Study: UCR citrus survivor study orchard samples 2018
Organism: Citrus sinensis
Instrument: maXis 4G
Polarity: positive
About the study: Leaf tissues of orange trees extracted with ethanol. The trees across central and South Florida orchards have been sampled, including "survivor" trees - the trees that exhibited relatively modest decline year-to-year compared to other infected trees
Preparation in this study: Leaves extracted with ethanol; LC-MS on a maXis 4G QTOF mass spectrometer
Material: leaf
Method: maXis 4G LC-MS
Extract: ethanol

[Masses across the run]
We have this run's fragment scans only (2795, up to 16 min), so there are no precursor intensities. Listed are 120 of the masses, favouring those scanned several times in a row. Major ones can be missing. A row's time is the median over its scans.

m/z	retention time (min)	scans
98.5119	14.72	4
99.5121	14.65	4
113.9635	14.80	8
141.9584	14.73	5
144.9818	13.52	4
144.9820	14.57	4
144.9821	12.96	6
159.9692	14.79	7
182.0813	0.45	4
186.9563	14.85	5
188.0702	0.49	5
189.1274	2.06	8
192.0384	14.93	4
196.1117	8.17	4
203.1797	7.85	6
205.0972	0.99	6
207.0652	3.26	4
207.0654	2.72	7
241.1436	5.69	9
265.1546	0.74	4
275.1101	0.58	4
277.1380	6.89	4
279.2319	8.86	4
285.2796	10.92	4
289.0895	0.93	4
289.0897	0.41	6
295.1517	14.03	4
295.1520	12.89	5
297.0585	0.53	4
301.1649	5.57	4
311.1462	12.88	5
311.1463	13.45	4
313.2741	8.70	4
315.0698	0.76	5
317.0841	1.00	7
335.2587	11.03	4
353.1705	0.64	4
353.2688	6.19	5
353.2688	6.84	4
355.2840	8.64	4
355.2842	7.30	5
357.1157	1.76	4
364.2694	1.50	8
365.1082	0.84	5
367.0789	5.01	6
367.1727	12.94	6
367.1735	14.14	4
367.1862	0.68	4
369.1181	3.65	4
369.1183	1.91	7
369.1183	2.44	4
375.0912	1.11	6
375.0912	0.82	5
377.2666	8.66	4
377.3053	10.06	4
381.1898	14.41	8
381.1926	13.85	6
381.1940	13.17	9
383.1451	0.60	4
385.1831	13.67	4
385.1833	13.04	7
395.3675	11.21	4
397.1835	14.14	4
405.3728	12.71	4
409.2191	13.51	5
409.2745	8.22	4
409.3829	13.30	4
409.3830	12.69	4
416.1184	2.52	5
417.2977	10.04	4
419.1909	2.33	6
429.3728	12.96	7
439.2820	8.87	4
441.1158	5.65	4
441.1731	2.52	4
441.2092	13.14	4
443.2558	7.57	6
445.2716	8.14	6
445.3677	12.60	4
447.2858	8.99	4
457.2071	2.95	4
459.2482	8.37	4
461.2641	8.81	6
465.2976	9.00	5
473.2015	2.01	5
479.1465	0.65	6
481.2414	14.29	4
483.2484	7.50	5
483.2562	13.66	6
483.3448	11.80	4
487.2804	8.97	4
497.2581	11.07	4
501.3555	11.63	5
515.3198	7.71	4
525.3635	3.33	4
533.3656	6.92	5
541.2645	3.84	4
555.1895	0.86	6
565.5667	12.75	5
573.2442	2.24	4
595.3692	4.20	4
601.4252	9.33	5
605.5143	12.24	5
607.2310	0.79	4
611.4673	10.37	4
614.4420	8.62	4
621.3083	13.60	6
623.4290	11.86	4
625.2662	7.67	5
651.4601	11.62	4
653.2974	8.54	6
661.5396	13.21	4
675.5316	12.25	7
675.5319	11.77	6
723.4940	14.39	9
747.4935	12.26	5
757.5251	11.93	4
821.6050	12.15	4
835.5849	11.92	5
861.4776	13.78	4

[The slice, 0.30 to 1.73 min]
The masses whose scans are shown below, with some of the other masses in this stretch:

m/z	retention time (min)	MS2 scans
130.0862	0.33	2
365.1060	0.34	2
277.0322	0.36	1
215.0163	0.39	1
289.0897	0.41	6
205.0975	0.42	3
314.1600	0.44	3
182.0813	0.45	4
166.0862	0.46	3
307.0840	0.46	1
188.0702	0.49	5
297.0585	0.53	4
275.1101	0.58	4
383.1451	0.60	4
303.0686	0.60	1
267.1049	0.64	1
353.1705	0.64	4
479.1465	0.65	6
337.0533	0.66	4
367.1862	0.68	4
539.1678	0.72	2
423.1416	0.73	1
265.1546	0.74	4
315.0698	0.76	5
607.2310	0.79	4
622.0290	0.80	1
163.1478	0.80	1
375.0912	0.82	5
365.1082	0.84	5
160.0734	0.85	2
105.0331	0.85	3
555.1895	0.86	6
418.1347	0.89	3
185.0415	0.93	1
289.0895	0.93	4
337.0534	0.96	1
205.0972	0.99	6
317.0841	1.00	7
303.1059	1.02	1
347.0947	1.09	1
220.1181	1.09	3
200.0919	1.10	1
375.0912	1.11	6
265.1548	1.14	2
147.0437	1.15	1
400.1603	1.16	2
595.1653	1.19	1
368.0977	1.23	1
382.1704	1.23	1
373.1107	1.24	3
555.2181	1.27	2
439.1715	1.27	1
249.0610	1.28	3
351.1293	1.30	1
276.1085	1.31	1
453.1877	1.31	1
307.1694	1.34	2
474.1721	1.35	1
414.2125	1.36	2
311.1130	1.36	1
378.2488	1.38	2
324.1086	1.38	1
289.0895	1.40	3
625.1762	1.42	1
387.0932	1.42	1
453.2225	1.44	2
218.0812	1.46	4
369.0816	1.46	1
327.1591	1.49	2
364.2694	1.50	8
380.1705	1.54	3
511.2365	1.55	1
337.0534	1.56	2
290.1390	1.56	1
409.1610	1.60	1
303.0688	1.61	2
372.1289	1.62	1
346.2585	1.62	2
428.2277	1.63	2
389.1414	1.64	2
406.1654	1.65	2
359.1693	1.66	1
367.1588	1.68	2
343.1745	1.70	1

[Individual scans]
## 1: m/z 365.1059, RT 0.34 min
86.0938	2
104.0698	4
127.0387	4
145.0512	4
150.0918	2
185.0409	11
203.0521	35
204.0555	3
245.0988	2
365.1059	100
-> Composition C12H22NaO11+; not identified further. Confidence 0.99.
Annotated peaks: 127.0387 = C6H7O3+; 185.0409 = C6H10NaO5+ (loss of C6H12O6); 203.0521 = C6H12NaO6+ (loss of C6H10O5); 245.0988 = C9H18NaO6+ (loss of C3H4O5); 365.1059 = C12H22NaO11+ precursor

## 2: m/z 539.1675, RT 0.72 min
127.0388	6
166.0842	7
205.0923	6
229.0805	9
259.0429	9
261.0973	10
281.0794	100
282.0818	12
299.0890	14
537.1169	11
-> Composition C30H28NaO8+; not identified further. Confidence 0.99.
Annotated peaks: 127.0388 = C6H7O3+; 259.0429 = C8H12NaO8+; 261.0973 = C11H17O7+; 281.0794 = C17H13O4+; 299.0890 = C15H16NaO5+

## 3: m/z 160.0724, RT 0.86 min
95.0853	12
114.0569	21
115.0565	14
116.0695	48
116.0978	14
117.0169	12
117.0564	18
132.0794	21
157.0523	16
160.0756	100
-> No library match. No confident formula. Low-mass fragments fit 95.0853 C7H11+.

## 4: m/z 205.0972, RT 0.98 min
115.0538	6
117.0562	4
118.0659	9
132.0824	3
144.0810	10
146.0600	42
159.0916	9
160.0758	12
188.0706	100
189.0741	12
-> Level 3: C11H12N2O2 | [M+H]+ | Tryptophan or isomer | NC(Cc1c[nH]c2ccccc12)C(=O)O The spectrum does not separate it from O=C(O)CNCc1c[nH]c2ccccc12. Compound class: Organoheterocyclic compounds > Indoles and derivatives.
Annotated peaks: 144.0810 = C10H10N+ (loss of CH3NO2); 146.0600 = C9H8NO+ (loss of C2H5NO); 159.0916 = C10H11N2+ (loss of CH2O2); 160.0758 = C10H10NO+ (loss of CH3NO); 188.0706 = C11H10NO2+ (loss of NH3)

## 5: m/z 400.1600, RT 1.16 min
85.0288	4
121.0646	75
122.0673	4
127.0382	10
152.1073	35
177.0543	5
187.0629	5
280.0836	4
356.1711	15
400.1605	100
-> C18H26NO9+; most likely C18H25NO9 as [M+H]+. No structure assigned. Confidence 0.96. Class: Organooxygen compounds.
Annotated peaks: 85.0288 = C4H5O2+; 121.0646 = C8H9O+; 127.0382 = C6H7O3+; 152.1073 = C9H14NO+; 177.0543 = C10H9O3+; 400.1605 = C18H26NO9+ precursor
Possible structures for C18H25NO9 [M+H]+ (probability): CNCCc1ccc(OC2OC(COC(=O)CC(=O)O)C(O)C(O)C2O)cc1 (in silico) (22%); something else (78%)

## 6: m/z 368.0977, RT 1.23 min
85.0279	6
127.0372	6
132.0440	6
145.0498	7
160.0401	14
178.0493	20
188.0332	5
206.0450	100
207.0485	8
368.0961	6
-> C16H18NO9+; most likely C16H17NO9 as [M+H]+. No structure assigned. Confidence 0.98.
Annotated peaks: 85.0279 = C4H5O2+; 132.0440 = C8H6NO+; 145.0498 = C6H9O4+; 178.0493 = C9H8NO3+ (loss of C7H10O6); 188.0332 = C10H6NO3+ (loss of C6H12O6); 206.0450 = C10H8NO4+ (loss of C6H10O5); 368.0961 = C16H18NO9+ precursor
Possible structures for C16H17NO9 [M+H]+ (probability): Xanthurenate-8-O-glucoside, O=C(O)c1cc(O)c2cccc(OC3OC(CO)C(O)C(O)C3O)c2n1 (16%); something else (84%)

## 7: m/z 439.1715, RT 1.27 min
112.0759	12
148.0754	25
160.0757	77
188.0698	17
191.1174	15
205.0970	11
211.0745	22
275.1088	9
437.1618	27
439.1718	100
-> C20H27N2O9+; most likely C20H26N2O9 as [M+H]+. No structure assigned. Confidence 0.92.
Annotated peaks: 112.0759 = C6H10NO+; 148.0754 = C9H10NO+; 160.0757 = C10H10NO+; 188.0698 = C11H10NO2+; 191.1174 = C11H15N2O+; 205.0970 = C11H13N2O2+; 211.0745 = C14H11O2+; 275.1088 = C7H19N2O9+ (loss of C13H8); 439.1718 = C20H27N2O9+ precursor
Possible structures for C20H26N2O9 [M+H]+ (probability): CNCCc1c[nH]c2ccc(OC3OC(COC(=O)CC(=O)O)C(O)C(O)C3O)cc12 (in silico) (18%); something else (82%)

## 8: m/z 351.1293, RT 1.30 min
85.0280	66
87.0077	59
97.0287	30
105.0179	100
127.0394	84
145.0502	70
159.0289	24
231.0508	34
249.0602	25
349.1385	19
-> C14H23O10+; most likely C14H22O10 as [M+H]+. No structure assigned. Confidence 0.96.
Annotated peaks: 85.0280 = C4H5O2+; 87.0077 = C3H3O3+; 97.0287 = C5H5O2+; 105.0179 = C3H5O4+; 127.0394 = C6H7O3+; 145.0502 = C6H9O4+; 159.0289 = C6H7O5+ (loss of C8H16O5); 249.0602 = C9H13O8+ (loss of C5H10O2)

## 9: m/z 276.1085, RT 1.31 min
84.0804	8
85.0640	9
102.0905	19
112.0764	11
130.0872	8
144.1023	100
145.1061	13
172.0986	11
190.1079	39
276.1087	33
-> C11H18NO7+; most likely C11H17NO7 as [M+H]+. No structure assigned. Confidence 0.97. Class: Carboxylic acids and derivatives.
Annotated peaks: 84.0804 = C5H10N+ (loss of C6H8O7); 85.0640 = C5H9O+ (loss of C6H9NO6); 102.0905 = C5H12NO+ (loss of C6H6O6); 112.0764 = C6H10NO+ (loss of C5H8O6); 144.1023 = C7H14NO2+ (loss of C4H4O5); 190.1079 = C8H16NO4+ (loss of C3H2O3); 276.1087 = C11H18NO7+ precursor

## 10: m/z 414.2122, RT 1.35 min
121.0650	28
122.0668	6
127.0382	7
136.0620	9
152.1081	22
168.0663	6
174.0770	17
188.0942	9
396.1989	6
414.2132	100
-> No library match. No confident formula. Low-mass fragments fit 174.0770 C8H8N5+, 136.0620 C5H6N5+, 121.0650 C8H9O+. Commonly read as 136.0620 (protonated adenine), though other structures fit.

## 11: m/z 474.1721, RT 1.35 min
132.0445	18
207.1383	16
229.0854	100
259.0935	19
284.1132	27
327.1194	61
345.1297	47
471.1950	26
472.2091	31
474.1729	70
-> Tentatively Folinic acid, Nc1nc(=O)c2c([nH]1)NCC(CNc1ccc(C(=O)NC(CCC(=O)O)C(=O)O)cc1)N2C=O or a related isomer (C20H23N7O7, [M+H]+). This scan alone may not settle the call. Confidence 0.50.
Annotated peaks: 132.0445 = C8H6NO+; 207.1383 = C13H19O2+; 229.0854 = C14H13O3+; 259.0935 = C11H11N6O2+; 327.1194 = C15H15N6O3+ (loss of C5H9NO4); 345.1297 = C15H17N6O4+ (loss of C5H7NO3); 474.1729 = C20H24N7O7+ precursor
Possible structures for C20H23N7O7 [M+H]+ (probability): Folinic acid, Nc1nc(=O)c2c([nH]1)NCC(CNc1ccc(C(=O)NC(CCC(=O)O)C(=O)O)cc1)N2C=O (25%); 10-Formyltetrahydrofolate, Nc1nc2c(c(=O)[nH]1)NC(CN(C=O)c1ccc(C(=O)NC(CCC(=O)O)C(=O)O)cc1)CN2 (19%); CN1C(=O)c2nc(N)nc(=O)n2CC1CNc1ccc(C(=O)NC(CCC(=O)O)C(=O)O)cc1 (5%); something else (51%)

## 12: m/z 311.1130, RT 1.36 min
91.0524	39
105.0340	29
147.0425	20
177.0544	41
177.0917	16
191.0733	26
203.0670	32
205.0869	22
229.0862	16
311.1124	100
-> Composition C15H19O7+; not identified further. This scan alone may not settle the call.

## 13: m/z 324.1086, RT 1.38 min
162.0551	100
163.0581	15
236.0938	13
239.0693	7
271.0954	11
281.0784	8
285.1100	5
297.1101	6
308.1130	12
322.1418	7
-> Tentative composition C15H18NO7+. This scan alone may not settle the call. Confidence 0.90.
Annotated peaks: 162.0551 = C9H8NO2+ (loss of C6H10O5)

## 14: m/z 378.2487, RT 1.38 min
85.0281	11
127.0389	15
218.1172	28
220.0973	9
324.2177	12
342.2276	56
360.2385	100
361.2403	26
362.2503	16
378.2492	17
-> C18H36NO7+; most likely C18H35NO7 as [M+H]+. No structure assigned. Confidence 0.90.
Annotated peaks: 85.0281 = C4H5O2+; 127.0389 = C6H7O3+; 342.2276 = C18H32NO5+ (loss of 2 H2O); 360.2385 = C18H34NO6+ (loss of H2O); 378.2492 = C18H36NO7+ precursor

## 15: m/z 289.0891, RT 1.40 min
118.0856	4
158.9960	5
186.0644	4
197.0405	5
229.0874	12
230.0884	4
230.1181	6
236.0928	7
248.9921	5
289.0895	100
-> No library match. No confident formula. Low-mass fragments fit 118.0856 C5H12NO2+.

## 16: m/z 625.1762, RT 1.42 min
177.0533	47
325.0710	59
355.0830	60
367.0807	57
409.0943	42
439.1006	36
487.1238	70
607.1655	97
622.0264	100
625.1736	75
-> Composition C28H33O16+; not identified further. This scan alone may not settle the call.

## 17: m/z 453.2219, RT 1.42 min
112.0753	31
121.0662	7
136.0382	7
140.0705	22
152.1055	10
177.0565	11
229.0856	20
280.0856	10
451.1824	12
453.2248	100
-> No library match. No confident formula. Low-mass fragments fit 140.0705 C7H10NO2+, 112.0753 C6H10NO+.

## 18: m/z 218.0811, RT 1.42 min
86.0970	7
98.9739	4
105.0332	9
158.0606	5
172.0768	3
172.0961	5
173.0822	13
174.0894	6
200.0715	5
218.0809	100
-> Composition C12H12NO3+; not identified further.

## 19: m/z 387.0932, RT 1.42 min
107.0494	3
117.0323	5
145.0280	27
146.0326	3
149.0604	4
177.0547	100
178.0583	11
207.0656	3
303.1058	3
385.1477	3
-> C16H19O11+; most likely C16H18O11 as [M+H]+. No structure assigned. Confidence 0.97.
Annotated peaks: 117.0323 = C8H5O+; 145.0280 = C9H5O2+; 149.0604 = C9H9O2+; 177.0547 = C10H9O3+

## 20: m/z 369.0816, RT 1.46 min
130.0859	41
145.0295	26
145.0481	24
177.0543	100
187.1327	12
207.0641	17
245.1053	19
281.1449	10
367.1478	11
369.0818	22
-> Tentative composition C16H17O10+.

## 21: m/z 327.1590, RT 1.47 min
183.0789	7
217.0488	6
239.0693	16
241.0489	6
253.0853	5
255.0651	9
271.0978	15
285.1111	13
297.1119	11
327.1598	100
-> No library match. No confident formula. Losses from the precursor: C3H6 to 285.1111.

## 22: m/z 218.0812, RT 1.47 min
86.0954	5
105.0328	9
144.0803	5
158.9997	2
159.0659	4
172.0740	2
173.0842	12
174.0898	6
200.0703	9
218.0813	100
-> Composition C12H12NO3+; not identified further. This scan alone may not settle the call.

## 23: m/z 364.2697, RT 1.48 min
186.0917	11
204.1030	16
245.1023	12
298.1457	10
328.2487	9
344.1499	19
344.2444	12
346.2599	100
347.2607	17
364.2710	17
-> Tentative composition C18H38NO6+. This scan alone may not settle the call.

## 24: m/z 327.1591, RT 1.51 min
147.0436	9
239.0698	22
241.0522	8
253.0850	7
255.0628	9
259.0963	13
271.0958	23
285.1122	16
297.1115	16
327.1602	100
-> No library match. No confident formula. Losses from the precursor: C3H6 to 285.1122, C4H8 to 271.0958, C5H8 to 259.0963.

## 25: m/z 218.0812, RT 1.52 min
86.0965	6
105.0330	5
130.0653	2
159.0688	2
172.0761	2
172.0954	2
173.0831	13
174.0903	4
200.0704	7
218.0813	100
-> [M+H]+ of C12H11NO3; best candidate, uncertain: 2-(1-methyl-4-oxoquinolin-2-yl)acetic acid, Cn1c(CC(=O)O)cc(=O)c2ccccc21. Confidence 0.54. Class: Quinolines and derivatives.
Annotated peaks: 105.0330 = C7H5O+ (loss of C5H7NO2); 130.0653 = C9H8N+ (loss of C3H4O3); 172.0761 = C11H10NO+ (loss of CH2O2); 173.0831 = C11H11NO+•; 174.0903 = C11H12NO+ (loss of CO2); 200.0704 = C12H10NO2+ (loss of H2O); 218.0813 = C12H12NO3+ precursor
Possible structures for C12H11NO3 [M+H]+ (probability): 2-(1-methyl-4-oxoquinolin-2-yl)acetic acid, Cn1c(CC(=O)O)cc(=O)c2ccccc21 (54%); 2-(1-methyl-2-oxoquinolin-4-yl)acetic acid, Cn1c(=O)cc(CC(=O)O)c2ccccc21 (6%); something else (40%)

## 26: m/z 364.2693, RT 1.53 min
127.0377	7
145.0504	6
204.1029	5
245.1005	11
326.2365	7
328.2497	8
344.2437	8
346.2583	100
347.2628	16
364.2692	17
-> Tentative composition C18H38NO6+. This scan alone may not settle the call. Confidence 0.82.
Annotated peaks: 346.2583 = C18H36NO5+ (loss of H2O); 364.2692 = C18H38NO6+ precursor
Possible structures for C18H37NO6 [M+H]+ (probability): OCCCC(O)CCCCCCCCC(O)C1NC(CO)C(O)C1O (11%); something else (89%)

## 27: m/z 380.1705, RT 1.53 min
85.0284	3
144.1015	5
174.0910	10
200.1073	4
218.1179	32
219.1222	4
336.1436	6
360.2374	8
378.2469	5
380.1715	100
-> C19H26NO7+; most likely C19H25NO7 as [M+H]+. No structure assigned. Confidence 0.75.
Annotated peaks: 85.0284 = C4H5O2+; 144.1015 = C7H14NO2+; 174.0910 = C11H12NO+; 200.1073 = C13H14NO+ (loss of C6H12O6); 218.1179 = C13H16NO2+ (loss of C6H10O5); 336.1436 = C17H22NO6+ (loss of C2H4O); 380.1715 = C19H26NO7+ precursor

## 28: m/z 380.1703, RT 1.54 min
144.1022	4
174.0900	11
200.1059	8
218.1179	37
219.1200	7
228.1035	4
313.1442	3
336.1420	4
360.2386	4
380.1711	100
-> C19H26NO7+; most likely C19H25NO7 as [M+H]+. No structure assigned. Confidence 0.93.
Annotated peaks: 144.1022 = C7H14NO2+; 174.0900 = C11H12NO+; 200.1059 = C13H14NO+ (loss of C6H12O6); 218.1179 = C13H16NO2+ (loss of C6H10O5); 380.1711 = C19H26NO7+ precursor

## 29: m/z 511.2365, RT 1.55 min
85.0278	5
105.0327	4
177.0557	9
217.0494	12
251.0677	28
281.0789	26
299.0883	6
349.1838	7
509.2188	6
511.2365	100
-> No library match. No confident formula. Losses from the precursor: C6H10O5 to 349.1838. Low-mass fragments fit 85.0278 C4H5O2+.

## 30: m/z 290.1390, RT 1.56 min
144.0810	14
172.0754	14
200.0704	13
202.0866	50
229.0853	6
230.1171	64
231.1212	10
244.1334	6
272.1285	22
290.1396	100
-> C16H20NO4+; most likely C16H19NO4 as [M+H]+. No structure assigned. Confidence 0.97. Class: Quinolines and derivatives.
Annotated peaks: 144.0810 = C10H10N+ (loss of C6H10O4); 172.0754 = C11H10NO+ (loss of C5H10O3); 200.0704 = C12H10NO2+ (loss of C4H10O2); 202.0866 = C12H12NO2+ (loss of C4H8O2); 229.0853 = C14H13O3+ (loss of C2H7NO); 230.1171 = C14H16NO2+ (loss of C2H4O2); 244.1334 = C15H18NO2+ (loss of CH2O2); 272.1285 = C16H18NO3+ (loss of H2O); 290.1396 = C16H20NO4+ precursor

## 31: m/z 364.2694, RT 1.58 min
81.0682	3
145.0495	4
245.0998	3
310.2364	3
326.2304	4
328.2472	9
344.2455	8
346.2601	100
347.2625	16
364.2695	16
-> Tentative composition C18H38NO6+. This scan alone may not settle the call.

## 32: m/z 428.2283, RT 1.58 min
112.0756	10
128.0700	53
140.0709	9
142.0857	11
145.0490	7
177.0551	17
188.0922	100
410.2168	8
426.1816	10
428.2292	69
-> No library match. No confident formula. Low-mass fragments fit 142.0857 C7H12NO2+, 140.0709 C7H10NO2+, 128.0700 C6H10NO2+, 112.0756 C6H10NO+.

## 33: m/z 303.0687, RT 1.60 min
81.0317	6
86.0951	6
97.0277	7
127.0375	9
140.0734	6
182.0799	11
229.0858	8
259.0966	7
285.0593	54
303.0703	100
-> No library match. No confident formula. Losses from the precursor: C6H8O6 to 127.0375.

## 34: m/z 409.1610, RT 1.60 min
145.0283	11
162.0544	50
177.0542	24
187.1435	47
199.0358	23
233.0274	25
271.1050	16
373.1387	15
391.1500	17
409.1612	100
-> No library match. No confident formula. Losses from the precursor: H2O to 391.1500, 2 H2O to 373.1387.

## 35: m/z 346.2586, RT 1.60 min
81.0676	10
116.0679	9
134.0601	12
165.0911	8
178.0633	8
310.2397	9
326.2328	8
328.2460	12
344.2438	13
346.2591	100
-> Tentative composition C18H36NO5+.

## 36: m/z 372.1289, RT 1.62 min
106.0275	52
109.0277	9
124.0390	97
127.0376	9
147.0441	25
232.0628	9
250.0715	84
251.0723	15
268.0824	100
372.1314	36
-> C16H22NO9+; most likely C16H21NO9 as [M+H]+. No structure assigned. Confidence 0.97.
Annotated peaks: 109.0277 = C6H5O2+; 124.0390 = C6H6NO2+; 147.0441 = C9H7O2+; 250.0715 = C12H12NO5+ (loss of C4H10O4); 372.1314 = C16H22NO9+ precursor
Possible structures for C16H21NO9 [M+H]+ (probability): CC(C)(OC1OC(COC(=O)c2cccnc2)C(O)C(O)C1O)C(=O)O (in silico) (13%); something else (87%)

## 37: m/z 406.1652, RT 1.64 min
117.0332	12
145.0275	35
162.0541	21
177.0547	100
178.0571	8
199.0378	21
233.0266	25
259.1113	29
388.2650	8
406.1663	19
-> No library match. No confident formula.

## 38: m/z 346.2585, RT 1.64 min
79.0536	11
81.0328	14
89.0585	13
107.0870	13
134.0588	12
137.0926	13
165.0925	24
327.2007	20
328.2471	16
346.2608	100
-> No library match. No confident formula. Losses from the precursor: H2O to 328.2471. Low-mass fragments fit 79.0536 C6H7+.

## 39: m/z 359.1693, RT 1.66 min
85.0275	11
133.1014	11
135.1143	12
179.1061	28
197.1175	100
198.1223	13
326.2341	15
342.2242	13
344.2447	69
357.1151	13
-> C17H27O8+; most likely C17H26O8 as [M+H]+. No structure assigned. Confidence 0.90.
Annotated peaks: 85.0275 = C4H5O2+; 133.1014 = C10H13+; 179.1061 = C11H15O2+ (loss of C6H12O6); 197.1175 = C11H17O3+ (loss of C6H10O5)
Possible structures for C17H26O8 [M+H]+ (probability): CC1(C)CC(OC2OC(CO)C(O)C(O)C2O)CC2(C)OC(=O)C=C12 (39%); something else (61%)

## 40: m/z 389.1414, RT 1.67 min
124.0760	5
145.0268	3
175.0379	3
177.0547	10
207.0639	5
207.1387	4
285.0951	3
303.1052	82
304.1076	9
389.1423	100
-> C15H26NaO10+; most likely C15H26O10 as [M+Na]+. No structure assigned. Confidence 0.80.
Annotated peaks: 177.0547 = C10H9O3+; 207.0639 = C11H11O4+; 303.1052 = C11H20NaO8+ (loss of C4H6O2); 389.1423 = C15H26NaO10+ precursor

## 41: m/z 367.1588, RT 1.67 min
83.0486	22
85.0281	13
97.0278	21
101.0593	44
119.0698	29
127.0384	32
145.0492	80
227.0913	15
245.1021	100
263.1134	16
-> Elutes with scan 40, and together they fit one molecule, C15H26O10, as [M+Na]+ there and [M+H]+ here. That would make the ion C15H27O10+.
Annotated peaks: 83.0486 = C5H7O+; 85.0281 = C4H5O2+; 97.0278 = C5H5O2+; 101.0593 = C5H9O2+; 119.0698 = C5H11O3+; 127.0384 = C6H7O3+; 145.0492 = C6H9O4+; 245.1021 = C11H17O6+ (loss of C4H10O4)

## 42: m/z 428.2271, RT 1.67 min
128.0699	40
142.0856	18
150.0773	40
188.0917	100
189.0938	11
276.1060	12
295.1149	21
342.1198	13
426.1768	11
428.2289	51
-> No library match. No confident formula. Low-mass fragments fit 150.0773 C6H8N5+, 142.0856 C7H12NO2+, 128.0699 C6H10NO2+.

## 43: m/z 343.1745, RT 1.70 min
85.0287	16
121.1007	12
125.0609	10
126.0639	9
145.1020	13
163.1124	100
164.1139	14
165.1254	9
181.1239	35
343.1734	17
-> Tentative composition C16H24N4NaO3+. This ion alone may not settle the call. Confidence 0.71.
Annotated peaks: 85.0287 = C4H5O2+; 121.1007 = C9H13+; 126.0639 = C3H9N3NaO+; 163.1124 = C11H15O+ (loss of C5H9N4NaO2); 165.1254 = C9H18NaO+ (loss of C7H6N4O2); 343.1734 = C16H24N4NaO3+ precursor

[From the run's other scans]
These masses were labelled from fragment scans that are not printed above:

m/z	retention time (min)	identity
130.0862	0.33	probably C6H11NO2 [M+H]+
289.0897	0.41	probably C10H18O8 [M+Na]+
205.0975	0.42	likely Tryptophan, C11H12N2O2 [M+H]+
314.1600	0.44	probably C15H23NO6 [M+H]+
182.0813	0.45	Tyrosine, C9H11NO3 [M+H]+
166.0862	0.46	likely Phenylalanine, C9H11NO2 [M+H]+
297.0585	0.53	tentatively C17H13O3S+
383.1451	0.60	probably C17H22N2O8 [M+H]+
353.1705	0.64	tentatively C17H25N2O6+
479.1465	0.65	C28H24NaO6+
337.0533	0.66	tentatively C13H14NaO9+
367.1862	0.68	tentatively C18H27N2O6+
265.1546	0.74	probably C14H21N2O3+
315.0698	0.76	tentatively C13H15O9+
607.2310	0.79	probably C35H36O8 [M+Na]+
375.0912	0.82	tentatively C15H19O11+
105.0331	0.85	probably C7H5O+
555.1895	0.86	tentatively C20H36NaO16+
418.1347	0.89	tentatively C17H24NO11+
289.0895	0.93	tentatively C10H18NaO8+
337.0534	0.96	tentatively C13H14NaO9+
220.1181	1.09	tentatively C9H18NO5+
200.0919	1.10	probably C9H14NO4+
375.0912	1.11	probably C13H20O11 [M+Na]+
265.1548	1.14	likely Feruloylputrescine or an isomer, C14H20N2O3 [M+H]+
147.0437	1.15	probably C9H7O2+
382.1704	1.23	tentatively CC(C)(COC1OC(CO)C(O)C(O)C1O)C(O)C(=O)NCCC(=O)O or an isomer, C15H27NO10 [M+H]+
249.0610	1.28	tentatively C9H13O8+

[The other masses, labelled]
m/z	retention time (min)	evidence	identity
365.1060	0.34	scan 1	C12H22NaO11+
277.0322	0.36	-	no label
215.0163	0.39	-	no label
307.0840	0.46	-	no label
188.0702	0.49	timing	probably [M+H-NH3]+ of the molecule that gives 205.0975 (likely Tryptophan)
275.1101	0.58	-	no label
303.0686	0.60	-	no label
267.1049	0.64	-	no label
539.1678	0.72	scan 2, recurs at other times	C30H28NaO8+ (perhaps background, or a peak's tail)
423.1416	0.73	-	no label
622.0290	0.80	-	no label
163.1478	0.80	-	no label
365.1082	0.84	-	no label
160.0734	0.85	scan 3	no label
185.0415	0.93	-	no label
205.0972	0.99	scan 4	tentatively Tryptophan or an isomer, C11H12N2O2 [M+H]+
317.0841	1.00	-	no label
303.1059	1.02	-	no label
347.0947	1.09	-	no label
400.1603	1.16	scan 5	probably C18H25NO9 [M+H]+
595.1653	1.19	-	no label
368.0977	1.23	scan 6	probably C16H17NO9 [M+H]+
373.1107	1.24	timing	probably [M+Na]+ of the molecule that gives 351.1293 (C14H22O10)
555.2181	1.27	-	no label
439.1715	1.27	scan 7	probably C20H26N2O9 [M+H]+
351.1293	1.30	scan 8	probably C14H22O10 [M+H]+
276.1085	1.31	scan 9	probably C11H17NO7 [M+H]+
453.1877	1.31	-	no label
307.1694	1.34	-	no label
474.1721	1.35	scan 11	tentatively Folinic acid or an isomer, C20H23N7O7 [M+H]+
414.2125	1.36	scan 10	no label
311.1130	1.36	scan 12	probably C15H19O7+
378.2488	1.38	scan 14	probably C18H35NO7 [M+H]+
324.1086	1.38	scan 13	tentatively C15H18NO7+
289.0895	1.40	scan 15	no label
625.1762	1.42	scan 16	probably C28H33O16+
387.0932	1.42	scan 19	probably C16H18O11 [M+H]+
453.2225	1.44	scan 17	no label
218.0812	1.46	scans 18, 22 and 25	tentatively 2-(1-methyl-4-oxoquinolin-2-yl)acetic acid, C12H11NO3 [M+H]+
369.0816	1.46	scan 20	tentatively C16H17O10+
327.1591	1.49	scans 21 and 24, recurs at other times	no label (perhaps background, or a peak's tail)
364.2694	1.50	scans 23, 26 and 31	tentatively C18H38NO6+
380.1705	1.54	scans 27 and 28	probably C19H25NO7 [M+H]+
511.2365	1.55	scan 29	no label
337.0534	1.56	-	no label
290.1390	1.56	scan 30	probably C16H19NO4 [M+H]+
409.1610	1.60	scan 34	no label
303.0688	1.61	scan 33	no label
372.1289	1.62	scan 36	probably C16H21NO9 [M+H]+
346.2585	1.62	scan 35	tentatively C18H36NO5+
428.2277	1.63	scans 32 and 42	no label
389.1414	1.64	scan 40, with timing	probably [M+Na]+ of the molecule that gives 367.1588 (C15H26O10)
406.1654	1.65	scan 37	no label
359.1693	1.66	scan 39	probably C17H26O8 [M+H]+
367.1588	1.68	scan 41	probably C15H26O10 [M+H]+
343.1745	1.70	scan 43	tentatively C16H24N4NaO3+

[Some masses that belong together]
- At 0.42 min, 2 masses probably come from one molecule, likely Tryptophan (C11H12N2O2): 205.0975 [M+H]+ and 188.0702 [M+H-NH3]+.
- At 1.30 min, 2 masses probably come from one molecule, C14H22O10: 351.1293 [M+H]+ and 373.1107 [M+Na]+.
- At 1.68 min, 2 masses probably come from one molecule, C15H26O10: 367.1588 [M+H]+ and 389.1414 [M+Na]+.